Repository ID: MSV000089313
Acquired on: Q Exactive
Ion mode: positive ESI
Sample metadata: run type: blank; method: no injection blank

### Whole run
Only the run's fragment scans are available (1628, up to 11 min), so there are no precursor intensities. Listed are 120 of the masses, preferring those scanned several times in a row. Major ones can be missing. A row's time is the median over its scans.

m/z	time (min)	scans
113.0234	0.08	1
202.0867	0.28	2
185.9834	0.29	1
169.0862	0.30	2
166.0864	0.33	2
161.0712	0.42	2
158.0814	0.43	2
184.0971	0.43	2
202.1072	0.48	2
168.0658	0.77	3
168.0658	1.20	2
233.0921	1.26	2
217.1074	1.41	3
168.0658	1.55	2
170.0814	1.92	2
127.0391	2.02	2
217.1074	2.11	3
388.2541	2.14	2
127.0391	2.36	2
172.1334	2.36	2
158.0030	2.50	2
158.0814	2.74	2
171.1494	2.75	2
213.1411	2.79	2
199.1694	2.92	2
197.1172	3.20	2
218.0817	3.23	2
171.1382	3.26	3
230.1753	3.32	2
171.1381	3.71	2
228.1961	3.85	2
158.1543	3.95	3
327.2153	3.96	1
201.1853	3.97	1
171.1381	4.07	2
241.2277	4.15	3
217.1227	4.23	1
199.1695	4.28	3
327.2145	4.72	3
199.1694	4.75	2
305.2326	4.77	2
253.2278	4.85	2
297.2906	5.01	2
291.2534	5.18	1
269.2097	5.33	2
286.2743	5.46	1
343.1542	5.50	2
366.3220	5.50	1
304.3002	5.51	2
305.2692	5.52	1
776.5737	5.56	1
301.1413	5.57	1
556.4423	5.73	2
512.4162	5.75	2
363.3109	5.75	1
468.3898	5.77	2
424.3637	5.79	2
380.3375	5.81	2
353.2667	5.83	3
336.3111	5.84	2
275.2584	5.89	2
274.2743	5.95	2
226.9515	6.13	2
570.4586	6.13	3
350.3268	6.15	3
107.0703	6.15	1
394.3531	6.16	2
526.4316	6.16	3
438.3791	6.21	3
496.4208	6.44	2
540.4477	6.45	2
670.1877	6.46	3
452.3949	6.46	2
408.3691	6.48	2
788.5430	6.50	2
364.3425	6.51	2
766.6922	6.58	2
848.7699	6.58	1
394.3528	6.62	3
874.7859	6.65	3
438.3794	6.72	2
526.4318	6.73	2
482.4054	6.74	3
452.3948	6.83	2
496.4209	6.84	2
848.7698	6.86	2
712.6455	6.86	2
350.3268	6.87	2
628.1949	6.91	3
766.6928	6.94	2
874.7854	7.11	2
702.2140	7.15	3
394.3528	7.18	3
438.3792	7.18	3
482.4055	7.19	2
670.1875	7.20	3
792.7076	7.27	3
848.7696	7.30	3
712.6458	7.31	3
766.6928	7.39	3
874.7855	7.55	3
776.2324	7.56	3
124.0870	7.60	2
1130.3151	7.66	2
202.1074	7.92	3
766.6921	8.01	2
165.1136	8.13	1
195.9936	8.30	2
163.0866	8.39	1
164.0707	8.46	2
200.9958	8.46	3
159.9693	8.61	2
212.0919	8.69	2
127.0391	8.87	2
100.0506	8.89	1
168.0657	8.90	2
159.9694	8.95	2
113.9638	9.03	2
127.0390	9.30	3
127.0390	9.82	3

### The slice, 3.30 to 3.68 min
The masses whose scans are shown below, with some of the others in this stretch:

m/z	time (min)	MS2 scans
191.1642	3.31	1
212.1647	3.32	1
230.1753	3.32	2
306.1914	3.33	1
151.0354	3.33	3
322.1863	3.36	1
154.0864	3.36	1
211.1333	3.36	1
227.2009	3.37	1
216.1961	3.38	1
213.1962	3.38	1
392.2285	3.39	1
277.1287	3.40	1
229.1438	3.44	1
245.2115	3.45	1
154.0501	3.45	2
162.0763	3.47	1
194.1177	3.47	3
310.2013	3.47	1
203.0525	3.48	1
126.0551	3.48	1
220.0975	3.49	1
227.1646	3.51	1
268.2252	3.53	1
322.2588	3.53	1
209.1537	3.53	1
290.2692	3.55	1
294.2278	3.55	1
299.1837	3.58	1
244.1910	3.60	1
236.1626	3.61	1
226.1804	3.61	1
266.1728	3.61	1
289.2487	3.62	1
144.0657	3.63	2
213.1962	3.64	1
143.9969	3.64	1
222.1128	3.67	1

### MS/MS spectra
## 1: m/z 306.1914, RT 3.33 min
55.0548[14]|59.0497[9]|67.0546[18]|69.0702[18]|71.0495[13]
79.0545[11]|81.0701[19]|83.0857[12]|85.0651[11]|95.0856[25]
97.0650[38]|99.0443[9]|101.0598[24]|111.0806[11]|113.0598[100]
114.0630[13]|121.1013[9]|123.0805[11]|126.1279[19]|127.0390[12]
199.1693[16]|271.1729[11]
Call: Ion C14H28NO6+, likely [M+NH4]+ of C14H24O6; structure open.
Peak assignments:
- 199.1693: C12H23O2+
- 127.0390: C6H7O3+
- 123.0805: C8H11O+
- 121.1013: C9H13+
- 113.0598: C6H9O2+
- 111.0806: C7H11O+
- 101.0598: C5H9O2+
- 99.0443: C5H7O2+
- 97.0650: C6H9O+
- 95.0856: C7H11+
- 85.0651: C5H9O+
- 83.0857: C6H11+
- 81.0701: C6H9+
- 79.0545: C6H7+
- 71.0495: C4H7O+
- 69.0702: C5H9+
- 67.0546: C5H7+
- 59.0497: C3H7O+
- 55.0548: C4H7+

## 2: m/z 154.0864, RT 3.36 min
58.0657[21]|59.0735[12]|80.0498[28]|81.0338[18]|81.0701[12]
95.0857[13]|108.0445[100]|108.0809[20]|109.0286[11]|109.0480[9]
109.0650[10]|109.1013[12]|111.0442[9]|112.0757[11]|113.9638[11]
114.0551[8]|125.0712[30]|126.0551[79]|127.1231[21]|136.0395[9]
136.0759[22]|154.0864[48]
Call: Composition C8H12NO2+; not identified further.
Peak assignments:
- 154.0864: precursor
- 136.0759: C8H10NO+ (H2O lost)
- 126.0551: C6H8NO2+ (C2H4 lost)
- 114.0551: C5H8NO2+ (C3H4 lost)
- 112.0757: C6H10NO+ (C2H2O lost)
- 111.0442: C6H7O2+ (C2H5N lost)
- 109.0650: C7H9O+ (CH3NO lost)
- 109.0286: C6H5O2+ (C2H7N lost)
- 108.0809: C7H10N+ (CH2O2 lost)
- 108.0445: C6H6NO+ (C2H6O lost)
- 95.0857: C7H11+ (CHNO2 lost)
- 81.0701: C6H9+ (C2H3NO2 lost)
- 81.0338: C5H5O+ (C3H7NO lost)
- 80.0498: C5H6N+ (C3H6O2 lost)
- 58.0657: C3H8N+ (C5H4O2 lost)

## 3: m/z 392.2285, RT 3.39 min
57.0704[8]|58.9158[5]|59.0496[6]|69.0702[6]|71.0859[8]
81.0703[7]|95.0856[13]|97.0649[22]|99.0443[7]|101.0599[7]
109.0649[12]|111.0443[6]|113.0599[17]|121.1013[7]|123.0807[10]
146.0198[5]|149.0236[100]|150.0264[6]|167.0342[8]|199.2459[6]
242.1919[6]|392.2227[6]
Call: Ion C18H34NO8+, likely [M+NH4]+ of C18H30O8; structure open.
Peak assignments:
- 167.0342: C8H7O4+
- 149.0236: C8H5O3+
- 123.0807: C8H11O+
- 121.1013: C9H13+
- 113.0599: C6H9O2+
- 111.0443: C6H7O2+
- 109.0649: C7H9O+
- 101.0599: C5H9O2+
- 99.0443: C5H7O2+
- 97.0649: C6H9O+
- 95.0856: C7H11+
- 81.0703: C6H9+
- 71.0859: C5H11+
- 69.0702: C5H9+
- 59.0496: C3H7O+
- 57.0704: C4H9+

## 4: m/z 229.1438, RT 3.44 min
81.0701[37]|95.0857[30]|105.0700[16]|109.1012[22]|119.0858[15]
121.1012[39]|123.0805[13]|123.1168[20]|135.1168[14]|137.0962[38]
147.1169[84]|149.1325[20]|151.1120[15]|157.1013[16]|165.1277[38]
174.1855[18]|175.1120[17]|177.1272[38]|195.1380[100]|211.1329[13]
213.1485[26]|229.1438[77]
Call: Composition C12H21O4+; not identified further.
Peak assignments:
- 229.1438: precursor
- 211.1329: C12H19O3+ (H2O lost)
- 175.1120: C12H15O+ (3 H2O lost)
- 165.1277: C11H17O+ (CH2O2 + H2O lost)
- 157.1013: C12H13+
- 151.1120: C10H15O+ (C2H6O3 lost)
- 149.1325: C11H17+ (CH4O4 lost)
- 147.1169: C11H15+
- 137.0962: C9H13O+ (C3H8O3 lost)
- 135.1168: C10H15+ (C2H6O4 lost)
- 123.1168: C9H15+
- 123.0805: C8H11O+
- 121.1012: C9H13+
- 119.0858: C9H11+
- 109.1012: C8H13+
- 105.0700: C8H9+
- 95.0857: C7H11+
- 81.0701: C6H9+

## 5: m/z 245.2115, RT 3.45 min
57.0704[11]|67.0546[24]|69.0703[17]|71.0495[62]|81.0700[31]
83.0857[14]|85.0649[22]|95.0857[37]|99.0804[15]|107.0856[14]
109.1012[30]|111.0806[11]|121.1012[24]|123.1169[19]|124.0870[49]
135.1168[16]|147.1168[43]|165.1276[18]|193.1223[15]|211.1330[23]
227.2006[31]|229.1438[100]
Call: Ion C14H29O3+, likely [M+H]+ of C14H28O3; structure open.
Peak assignments:
- 227.2006: C14H27O2+ (H2O lost)
- 165.1276: C11H17O+
- 147.1168: C11H15+
- 123.1169: C9H15+
- 121.1012: C9H13+
- 111.0806: C7H11O+
- 109.1012: C8H13+
- 107.0856: C8H11+
- 99.0804: C6H11O+
- 95.0857: C7H11+
- 85.0649: C5H9O+
- 83.0857: C6H11+
- 81.0700: C6H9+
- 71.0495: C4H7O+
- 69.0703: C5H9+
- 67.0546: C5H7+
- 57.0704: C4H9+

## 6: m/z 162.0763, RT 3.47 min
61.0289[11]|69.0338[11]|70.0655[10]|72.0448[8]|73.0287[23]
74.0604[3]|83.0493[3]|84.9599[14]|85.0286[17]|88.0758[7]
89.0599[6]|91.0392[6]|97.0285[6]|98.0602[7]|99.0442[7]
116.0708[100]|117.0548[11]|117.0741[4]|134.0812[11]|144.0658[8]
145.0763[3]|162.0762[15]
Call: Composition C6H12NO4+; not identified further.
Peak assignments:
- 162.0762: precursor
- 144.0658: C6H10NO3+ (H2O lost)
- 134.0812: C5H12NO3+ (CO lost)
- 117.0548: C5H9O3+ (CH3NO lost)
- 116.0708: C5H10NO2+ (CH2O2 lost)
- 99.0442: C5H7O2+ (CH5NO2 lost)
- 98.0602: C5H8NO+ (CH2O2 + H2O lost)
- 97.0285: C5H5O2+
- 91.0392: C3H7O3+ (C3H5NO lost)
- 89.0599: C4H9O2+ (C2H3NO2 lost)
- 88.0758: C4H10NO+ (C2H2O3 lost)
- 85.0286: C4H5O2+ (C2H7NO2 lost)
- 73.0287: C3H5O2+ (C3H7NO2 lost)
- 72.0448: C3H6NO+ (C3H6O3 lost)
- 70.0655: C4H8N+ (C2H4O4 lost)
- 69.0338: C4H5O+ (C2H7NO3 lost)
- 61.0289: C2H5O2+

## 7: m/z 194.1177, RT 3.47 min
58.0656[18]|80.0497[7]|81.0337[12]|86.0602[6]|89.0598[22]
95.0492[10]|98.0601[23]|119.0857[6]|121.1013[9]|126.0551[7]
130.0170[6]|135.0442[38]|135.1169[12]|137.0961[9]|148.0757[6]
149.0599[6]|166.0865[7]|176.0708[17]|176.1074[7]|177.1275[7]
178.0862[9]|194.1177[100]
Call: Composition C11H16NO2+; not identified further.
Peak assignments:
- 194.1177: precursor
- 178.0862: C10H12NO2+ (CH4 lost)
- 176.1074: C11H14NO+ (H2O lost)
- 166.0865: C9H12NO2+ (C2H4 lost)
- 149.0599: C9H9O2+ (C2H7N lost)
- 148.0757: C9H10NO+ (C2H6O lost)
- 137.0961: C9H13O+ (C2H3NO lost)
- 135.1169: C10H15+ (CHNO2 lost)
- 135.0442: C8H7O2+ (C3H9N lost)
- 126.0551: C6H8NO2+ (C5H8 lost)
- 121.1013: C9H13+ (C2H3NO2 lost)
- 119.0857: C9H11+ (C2H5NO2 lost)
- 98.0601: C5H8NO+ (C6H8O lost)
- 95.0492: C6H7O+ (C5H9NO lost)
- 86.0602: C4H8NO+
- 81.0337: C5H5O+
- 80.0497: C5H6N+
- 58.0656: C3H8N+
Structure candidates for C11H15NO2 [M+H]+, most likely first:
- 1,3-Benzodioxolylbutanamine, CCC(N)Cc1ccc2c(c1)OCO2 6%
- 3,4-Methylenedioxy-N-methylamphetamine (MDMA), CNC(C)Cc1ccc2c(c1)OCO2 6%
- something else 88%

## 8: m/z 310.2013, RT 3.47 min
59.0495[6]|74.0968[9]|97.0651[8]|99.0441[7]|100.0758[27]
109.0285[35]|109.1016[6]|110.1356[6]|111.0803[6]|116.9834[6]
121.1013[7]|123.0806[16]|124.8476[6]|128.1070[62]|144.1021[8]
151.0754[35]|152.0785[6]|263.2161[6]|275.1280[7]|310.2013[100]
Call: Ion C17H28NO4+, likely [M+H]+ of C17H27NO4; structure open.
Peak assignments:
- 310.2013: precursor
- 151.0754: C9H11O2+
- 144.1021: C7H14NO2+
- 128.1070: C7H14NO+
- 123.0806: C8H11O+
- 121.1013: C9H13+
- 111.0803: C7H11O+
- 109.1016: C8H13+
- 109.0285: C6H5O2+
- 100.0758: C5H10NO+
- 99.0441: C5H7O2+
- 97.0651: C6H9O+
- 74.0968: C4H12N+
- 59.0495: C3H7O+
Structure candidates for C17H27NO4 [M+H]+, most likely first:
- 4-[4-(3-morpholin-4-ylpropoxy)phenoxy]butan-2-ol, CC(O)CCOc1ccc(OCCCN2CCOCC2)cc1 35%
- something else 65%

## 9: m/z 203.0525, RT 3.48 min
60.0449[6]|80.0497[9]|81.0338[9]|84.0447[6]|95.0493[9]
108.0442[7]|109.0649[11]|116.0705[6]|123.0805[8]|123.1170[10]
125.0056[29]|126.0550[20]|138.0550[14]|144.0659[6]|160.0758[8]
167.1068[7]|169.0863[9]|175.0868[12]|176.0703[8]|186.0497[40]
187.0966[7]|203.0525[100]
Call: [M+H]+ of C12H10OS; best candidate, uncertain: Diphenylsulfoxide, [O-][S+](c1ccccc1)c1ccccc1.

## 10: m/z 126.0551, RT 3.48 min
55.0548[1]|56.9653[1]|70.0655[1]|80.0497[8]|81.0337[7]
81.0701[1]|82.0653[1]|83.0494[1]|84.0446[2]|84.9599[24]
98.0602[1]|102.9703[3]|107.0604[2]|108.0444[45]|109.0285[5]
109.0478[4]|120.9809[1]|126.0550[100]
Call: Ion C6H8NO2+, likely [M+H]+ of C6H7NO2; structure open. Class: Phenols.
Peak assignments:
- 126.0550: precursor
- 109.0285: C6H5O2+ (NH3 lost)
- 108.0444: C6H6NO+ (H2O lost)
- 84.0446: C4H6NO+ (C2H2O lost)
- 81.0337: C5H5O+ (CH3NO lost)
- 80.0497: C5H6N+ (CH2O2 lost)
Structure candidates for C6H7NO2 [M+H]+, most likely first:
- 4-aminobenzene-1,3-diol, Nc1ccc(O)cc1O 11%
- 4-Aminocatechol, Nc1ccc(O)c(O)c1 11%
- 3-aminobenzene-1,2-diol, Nc1cccc(O)c1O 7%
- 2-aminobenzene-1,3-diol, Nc1c(O)cccc1O 5%
- aminohydroquinone, Nc1cc(O)ccc1O 4%
- something else 62%

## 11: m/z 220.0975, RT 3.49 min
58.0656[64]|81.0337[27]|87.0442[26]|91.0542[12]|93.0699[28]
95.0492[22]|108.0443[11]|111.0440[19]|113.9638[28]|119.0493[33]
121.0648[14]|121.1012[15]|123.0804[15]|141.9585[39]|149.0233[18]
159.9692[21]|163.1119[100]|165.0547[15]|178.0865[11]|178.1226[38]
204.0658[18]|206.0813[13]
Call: Ion formula probably C12H14NO3+. The call may need more than this one scan.
Peak assignments:
- 206.0813: C11H12NO3+ (CH2 lost)
- 204.0658: C11H10NO3+ (CH4 lost)
- 178.0865: C10H12NO2+ (C2H2O lost)
- 165.0547: C9H9O3+ (C3H5N lost)
- 149.0233: C8H5O3+ (C4H9N lost)
- 123.0804: C8H11O+ (C4H3NO2 lost)
- 121.1012: C9H13+ (C3HNO3 lost)
- 121.0648: C8H9O+ (C4H5NO2 lost)
- 119.0493: C8H7O+
- 111.0440: C6H7O2+
- 108.0443: C6H6NO+
- 95.0492: C6H7O+
- 93.0699: C7H9+
- 91.0542: C7H7+
- 87.0442: C4H7O2+
- 81.0337: C5H5O+
- 58.0656: C3H8N+

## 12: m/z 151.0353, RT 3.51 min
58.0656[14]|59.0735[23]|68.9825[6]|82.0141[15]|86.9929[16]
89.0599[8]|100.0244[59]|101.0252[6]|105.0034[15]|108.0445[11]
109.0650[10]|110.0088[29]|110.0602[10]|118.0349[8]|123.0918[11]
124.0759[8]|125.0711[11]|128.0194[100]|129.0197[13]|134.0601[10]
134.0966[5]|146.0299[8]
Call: Reads as magnesium adduct ion (MgC5H7N2O2+). This scan alone may not settle the call.

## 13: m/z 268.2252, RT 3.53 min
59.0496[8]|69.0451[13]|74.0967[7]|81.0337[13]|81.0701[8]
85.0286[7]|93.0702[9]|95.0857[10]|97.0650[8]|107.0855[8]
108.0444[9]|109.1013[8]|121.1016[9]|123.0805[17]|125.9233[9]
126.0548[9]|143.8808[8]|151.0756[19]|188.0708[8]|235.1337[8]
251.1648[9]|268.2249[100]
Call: Composition C14H31NNaO2+; not identified further. This ion alone may not settle the call.

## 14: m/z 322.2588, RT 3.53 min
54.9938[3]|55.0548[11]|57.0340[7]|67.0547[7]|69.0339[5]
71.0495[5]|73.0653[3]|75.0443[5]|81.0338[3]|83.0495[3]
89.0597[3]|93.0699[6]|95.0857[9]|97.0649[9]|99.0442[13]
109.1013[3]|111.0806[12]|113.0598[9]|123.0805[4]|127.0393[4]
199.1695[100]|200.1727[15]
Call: Composition C16H36NO5+; not identified further. Some main peaks are unassigned, so the spectrum may be mixed.

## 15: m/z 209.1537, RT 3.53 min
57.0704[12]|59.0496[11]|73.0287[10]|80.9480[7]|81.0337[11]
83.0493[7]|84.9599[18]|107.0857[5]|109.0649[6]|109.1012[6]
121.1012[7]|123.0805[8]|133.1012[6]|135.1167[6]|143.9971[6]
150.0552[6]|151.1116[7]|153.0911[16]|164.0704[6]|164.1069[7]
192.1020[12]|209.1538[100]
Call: Composition C13H21O2+; not identified further.
Peak assignments:
- 209.1538: precursor
- 153.0911: C9H13O2+ (C4H8 lost)
- 151.1116: C10H15O+ (C3H6O lost)
- 135.1167: C10H15+ (C3H6O2 lost)
- 133.1012: C10H13+ (C3H8O2 lost)
- 123.0805: C8H11O+ (C5H10O lost)
- 121.1012: C9H13+ (C4H8O2 lost)
- 109.1012: C8H13+
- 109.0649: C7H9O+
- 107.0857: C8H11+
- 83.0493: C5H7O+
- 81.0337: C5H5O+
- 73.0287: C3H5O2+
- 59.0496: C3H7O+
- 57.0704: C4H9+
Structure candidates for C13H20O2 [M+H]+, most likely first:
- CC(=O)C=CC12OC1(C)CCCC2(C)C 31%
- Carvyl propionate, C=C(C)C1CC=C(C)C(OC(=O)CC)C1 4%
- something else 65%

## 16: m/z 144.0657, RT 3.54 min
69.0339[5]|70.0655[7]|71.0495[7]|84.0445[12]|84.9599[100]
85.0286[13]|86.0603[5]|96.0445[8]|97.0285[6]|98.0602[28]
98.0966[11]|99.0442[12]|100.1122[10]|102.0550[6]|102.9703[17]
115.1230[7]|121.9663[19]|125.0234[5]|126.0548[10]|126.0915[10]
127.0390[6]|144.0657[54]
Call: Composition C6H10NO3+; not identified further. This ion alone may not settle the call.

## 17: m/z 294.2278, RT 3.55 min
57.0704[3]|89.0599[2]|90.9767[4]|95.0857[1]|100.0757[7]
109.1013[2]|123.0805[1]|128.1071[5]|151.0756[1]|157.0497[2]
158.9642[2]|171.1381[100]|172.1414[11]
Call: Composition C14H32NO5+; not identified further. Some main peaks are unassigned, so the spectrum may be mixed.

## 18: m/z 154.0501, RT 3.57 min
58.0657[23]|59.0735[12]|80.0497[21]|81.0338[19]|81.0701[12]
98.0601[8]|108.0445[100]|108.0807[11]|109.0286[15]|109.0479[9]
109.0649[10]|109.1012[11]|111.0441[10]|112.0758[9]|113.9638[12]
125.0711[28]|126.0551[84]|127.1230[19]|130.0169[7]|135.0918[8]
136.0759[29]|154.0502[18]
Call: Ion C7H8NO3+, likely [M+H]+ of C7H7NO3; structure open.
Peak assignments:
- 154.0502: precursor
- 126.0551: C6H8NO2+ (CO lost)
- 111.0441: C6H7O2+ (HNCO lost)
- 109.0286: C6H5O2+ (CH3NO lost)
- 108.0445: C6H6NO+ (CH2O2 lost)
- 98.0601: C5H8NO+ (C2O2 lost)
- 81.0338: C5H5O+ (C2H3NO2 lost)
- 80.0497: C5H6N+ (C2H2O3 lost)

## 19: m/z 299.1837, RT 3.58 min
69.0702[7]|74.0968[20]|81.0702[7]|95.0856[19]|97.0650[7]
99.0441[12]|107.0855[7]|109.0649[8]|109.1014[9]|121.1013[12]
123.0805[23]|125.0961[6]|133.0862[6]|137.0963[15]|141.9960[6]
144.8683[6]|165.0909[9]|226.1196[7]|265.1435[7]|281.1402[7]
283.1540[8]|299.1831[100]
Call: [M+Na]+ of C14H28O5; best candidate, uncertain: 2-[2-(2-hydroxyethoxy)ethoxy]ethyl octanoate, CCCCCCCC(=O)OCCOCCOCCO. Class: Fatty Acyls. This ion alone may not settle the call.
Peak assignments:
- 299.1831: precursor
- 137.0963: C9H13O+
- 133.0862: C6H13O3+
- 125.0961: C8H13O+
- 123.0805: C8H11O+
- 121.1013: C9H13+
- 109.1014: C8H13+
- 109.0649: C7H9O+
- 107.0855: C8H11+
- 99.0441: C5H7O2+
- 97.0650: C6H9O+
- 95.0856: C7H11+
- 81.0702: C6H9+
- 69.0702: C5H9+

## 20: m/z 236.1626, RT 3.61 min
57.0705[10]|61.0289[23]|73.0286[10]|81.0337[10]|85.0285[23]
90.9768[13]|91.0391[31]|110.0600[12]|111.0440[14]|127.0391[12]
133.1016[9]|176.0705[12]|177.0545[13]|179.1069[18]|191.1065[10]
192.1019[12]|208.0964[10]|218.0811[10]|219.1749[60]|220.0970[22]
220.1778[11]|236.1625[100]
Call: Composition C12H23NNaO2+; not identified further. This ion alone may not settle the call.

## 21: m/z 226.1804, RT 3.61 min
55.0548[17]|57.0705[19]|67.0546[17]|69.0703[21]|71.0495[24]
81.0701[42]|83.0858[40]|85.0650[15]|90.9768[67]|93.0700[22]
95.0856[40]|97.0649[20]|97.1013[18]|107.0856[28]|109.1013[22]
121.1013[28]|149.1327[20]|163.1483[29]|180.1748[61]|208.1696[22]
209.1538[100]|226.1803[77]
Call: Ion formula probably C13H24NO2+.
Peak assignments:
- 226.1803: precursor
- 209.1538: C13H21O2+ (NH3 lost)
- 208.1696: C13H22NO+ (H2O lost)
- 180.1748: C12H22N+ (CH2O2 lost)
- 163.1483: C12H19+ (CH5NO2 lost)
- 149.1327: C11H17+ (C2H7NO2 lost)
- 121.1013: C9H13+
- 109.1013: C8H13+
- 107.0856: C8H11+
- 97.1013: C7H13+
- 97.0649: C6H9O+
- 95.0856: C7H11+
- 93.0700: C7H9+
- 85.0650: C5H9O+
- 83.0858: C6H11+
- 81.0701: C6H9+
- 71.0495: C4H7O+
- 69.0703: C5H9+
- 67.0546: C5H7+
- 57.0705: C4H9+
- 55.0548: C4H7+

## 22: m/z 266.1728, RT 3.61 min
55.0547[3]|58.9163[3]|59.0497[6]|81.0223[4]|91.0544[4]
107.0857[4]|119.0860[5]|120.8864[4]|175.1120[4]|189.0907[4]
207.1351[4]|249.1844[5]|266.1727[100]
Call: Ion C13H25NNaO3+, likely [M+Na]+ of C13H25NO3; structure open. This ion alone may not settle the call.
Peak assignments:
- 266.1727: precursor
- 207.1351: C11H20NaO2+ (C2H5NO lost)
- 175.1120: C12H15O+
- 119.0860: C9H11+
- 107.0857: C8H11+
- 91.0544: C7H7+
- 59.0497: C3H7O+
- 55.0547: C4H7+

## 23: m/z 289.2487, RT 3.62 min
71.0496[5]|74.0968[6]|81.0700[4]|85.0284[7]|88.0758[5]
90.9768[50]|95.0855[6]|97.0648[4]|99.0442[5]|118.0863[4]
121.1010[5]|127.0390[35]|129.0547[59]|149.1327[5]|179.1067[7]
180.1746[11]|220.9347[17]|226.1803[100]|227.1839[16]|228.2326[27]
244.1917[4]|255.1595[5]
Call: Fragments with one fitting formula: 95.0855 C7H11+, 85.0284 C4H5O2+, 74.0968 C4H12N+, 71.0496 C4H7O+. Formula: undetermined. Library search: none.

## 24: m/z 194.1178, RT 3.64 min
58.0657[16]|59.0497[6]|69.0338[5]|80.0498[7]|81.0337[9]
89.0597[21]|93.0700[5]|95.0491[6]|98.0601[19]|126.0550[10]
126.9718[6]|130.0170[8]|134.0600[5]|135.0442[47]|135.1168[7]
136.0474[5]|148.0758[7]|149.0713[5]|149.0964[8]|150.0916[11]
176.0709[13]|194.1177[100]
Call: Composition C11H16NO2+; not identified further.
Peak assignments:
- 194.1177: precursor
- 150.0916: C9H12NO+ (C2H4O lost)
- 149.0964: C10H13O+ (CH3NO lost)
- 148.0758: C9H10NO+ (C2H6O lost)
- 135.1168: C10H15+ (CHNO2 lost)
- 135.0442: C8H7O2+ (C3H9N lost)
- 134.0600: C8H8NO+ (C3H8O lost)
- 126.0550: C6H8NO2+ (C5H8 lost)
- 98.0601: C5H8NO+ (C6H8O lost)
- 95.0491: C6H7O+ (C5H9NO lost)
- 93.0700: C7H9+
- 81.0337: C5H5O+
- 80.0498: C5H6N+
- 69.0338: C4H5O+
- 59.0497: C3H7O+
- 58.0657: C3H8N+

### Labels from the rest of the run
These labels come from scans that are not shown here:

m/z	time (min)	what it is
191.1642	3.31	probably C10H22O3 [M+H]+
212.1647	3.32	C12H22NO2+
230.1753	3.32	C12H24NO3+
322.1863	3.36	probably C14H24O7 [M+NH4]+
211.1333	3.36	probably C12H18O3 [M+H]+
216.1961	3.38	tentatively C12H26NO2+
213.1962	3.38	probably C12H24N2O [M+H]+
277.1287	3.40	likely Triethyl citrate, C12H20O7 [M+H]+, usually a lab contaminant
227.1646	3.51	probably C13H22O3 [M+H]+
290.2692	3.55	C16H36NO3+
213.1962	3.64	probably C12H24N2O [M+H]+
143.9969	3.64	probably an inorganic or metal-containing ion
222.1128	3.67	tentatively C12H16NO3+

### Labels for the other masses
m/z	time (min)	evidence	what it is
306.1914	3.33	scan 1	probably C14H24O6 [M+NH4]+
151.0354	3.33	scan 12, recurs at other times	probably a magnesium adduct ion (perhaps background, or a peak's tail)
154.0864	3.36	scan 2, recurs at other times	C8H12NO2+ (perhaps background, or a peak's tail)
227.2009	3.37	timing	probably [M+H-H2O]+ of the molecule that gives 245.2115 (C14H28O3)
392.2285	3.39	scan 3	probably C18H30O8 [M+NH4]+
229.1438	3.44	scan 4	C12H21O4+
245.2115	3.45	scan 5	probably C14H28O3 [M+H]+
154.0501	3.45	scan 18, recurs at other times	probably C7H7NO3 [M+H]+ (perhaps background, or a peak's tail)
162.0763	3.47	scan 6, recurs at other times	C6H12NO4+ (perhaps background, or a peak's tail)
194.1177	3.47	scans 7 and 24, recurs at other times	C11H16NO2+ (perhaps background, or a peak's tail)
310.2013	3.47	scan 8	probably C17H27NO4 [M+H]+
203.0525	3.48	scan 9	tentatively Diphenylsulfoxide, C12H10OS [M+H]+, usually a lab contaminant
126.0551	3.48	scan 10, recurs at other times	probably C6H7NO2 [M+H]+ (perhaps background, or a peak's tail)
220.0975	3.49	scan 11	tentatively C12H14NO3+
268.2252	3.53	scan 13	probably C14H31NNaO2+
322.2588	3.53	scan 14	probably C16H36NO5+ (the spectrum may be mixed)
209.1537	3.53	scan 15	C13H21O2+
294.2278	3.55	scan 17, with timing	probably [M+NH4]+ of the molecule that gives 299.1837 (tentatively 2-[2-(2-hydroxyethoxy)ethoxy]ethyl octanoate), usually a lab contaminant
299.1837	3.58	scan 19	tentatively 2-[2-(2-hydroxyethoxy)ethoxy]ethyl octanoate, C14H28O5 [M+Na]+, usually a lab contaminant
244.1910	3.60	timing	probably [M+H]+ of the molecule that gives 266.1728 (C13H25NO3)
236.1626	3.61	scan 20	probably C12H23NNaO2+
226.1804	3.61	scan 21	tentatively C13H24NO2+
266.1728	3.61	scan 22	probably C13H25NO3 [M+Na]+
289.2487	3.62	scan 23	unknown
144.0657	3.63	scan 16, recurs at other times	probably C6H10NO3+ (perhaps background, or a peak's tail)

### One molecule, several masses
- At 3.45 min, 2 masses probably come from one molecule, C14H28O3: 245.2115 [M+H]+ and 227.2009 [M+H-H2O]+.
- At 3.58 min, 2 masses probably come from one molecule, tentatively 2-[2-(2-hydroxyethoxy)ethoxy]ethyl octanoate (C14H28O5), usually a lab contaminant: 299.1837 [M+Na]+ and 294.2278 [M+NH4]+.
- At 3.61 min, 2 masses probably come from one molecule, C13H25NO3: 266.1728 [M+Na]+ and 244.1910 [M+H]+.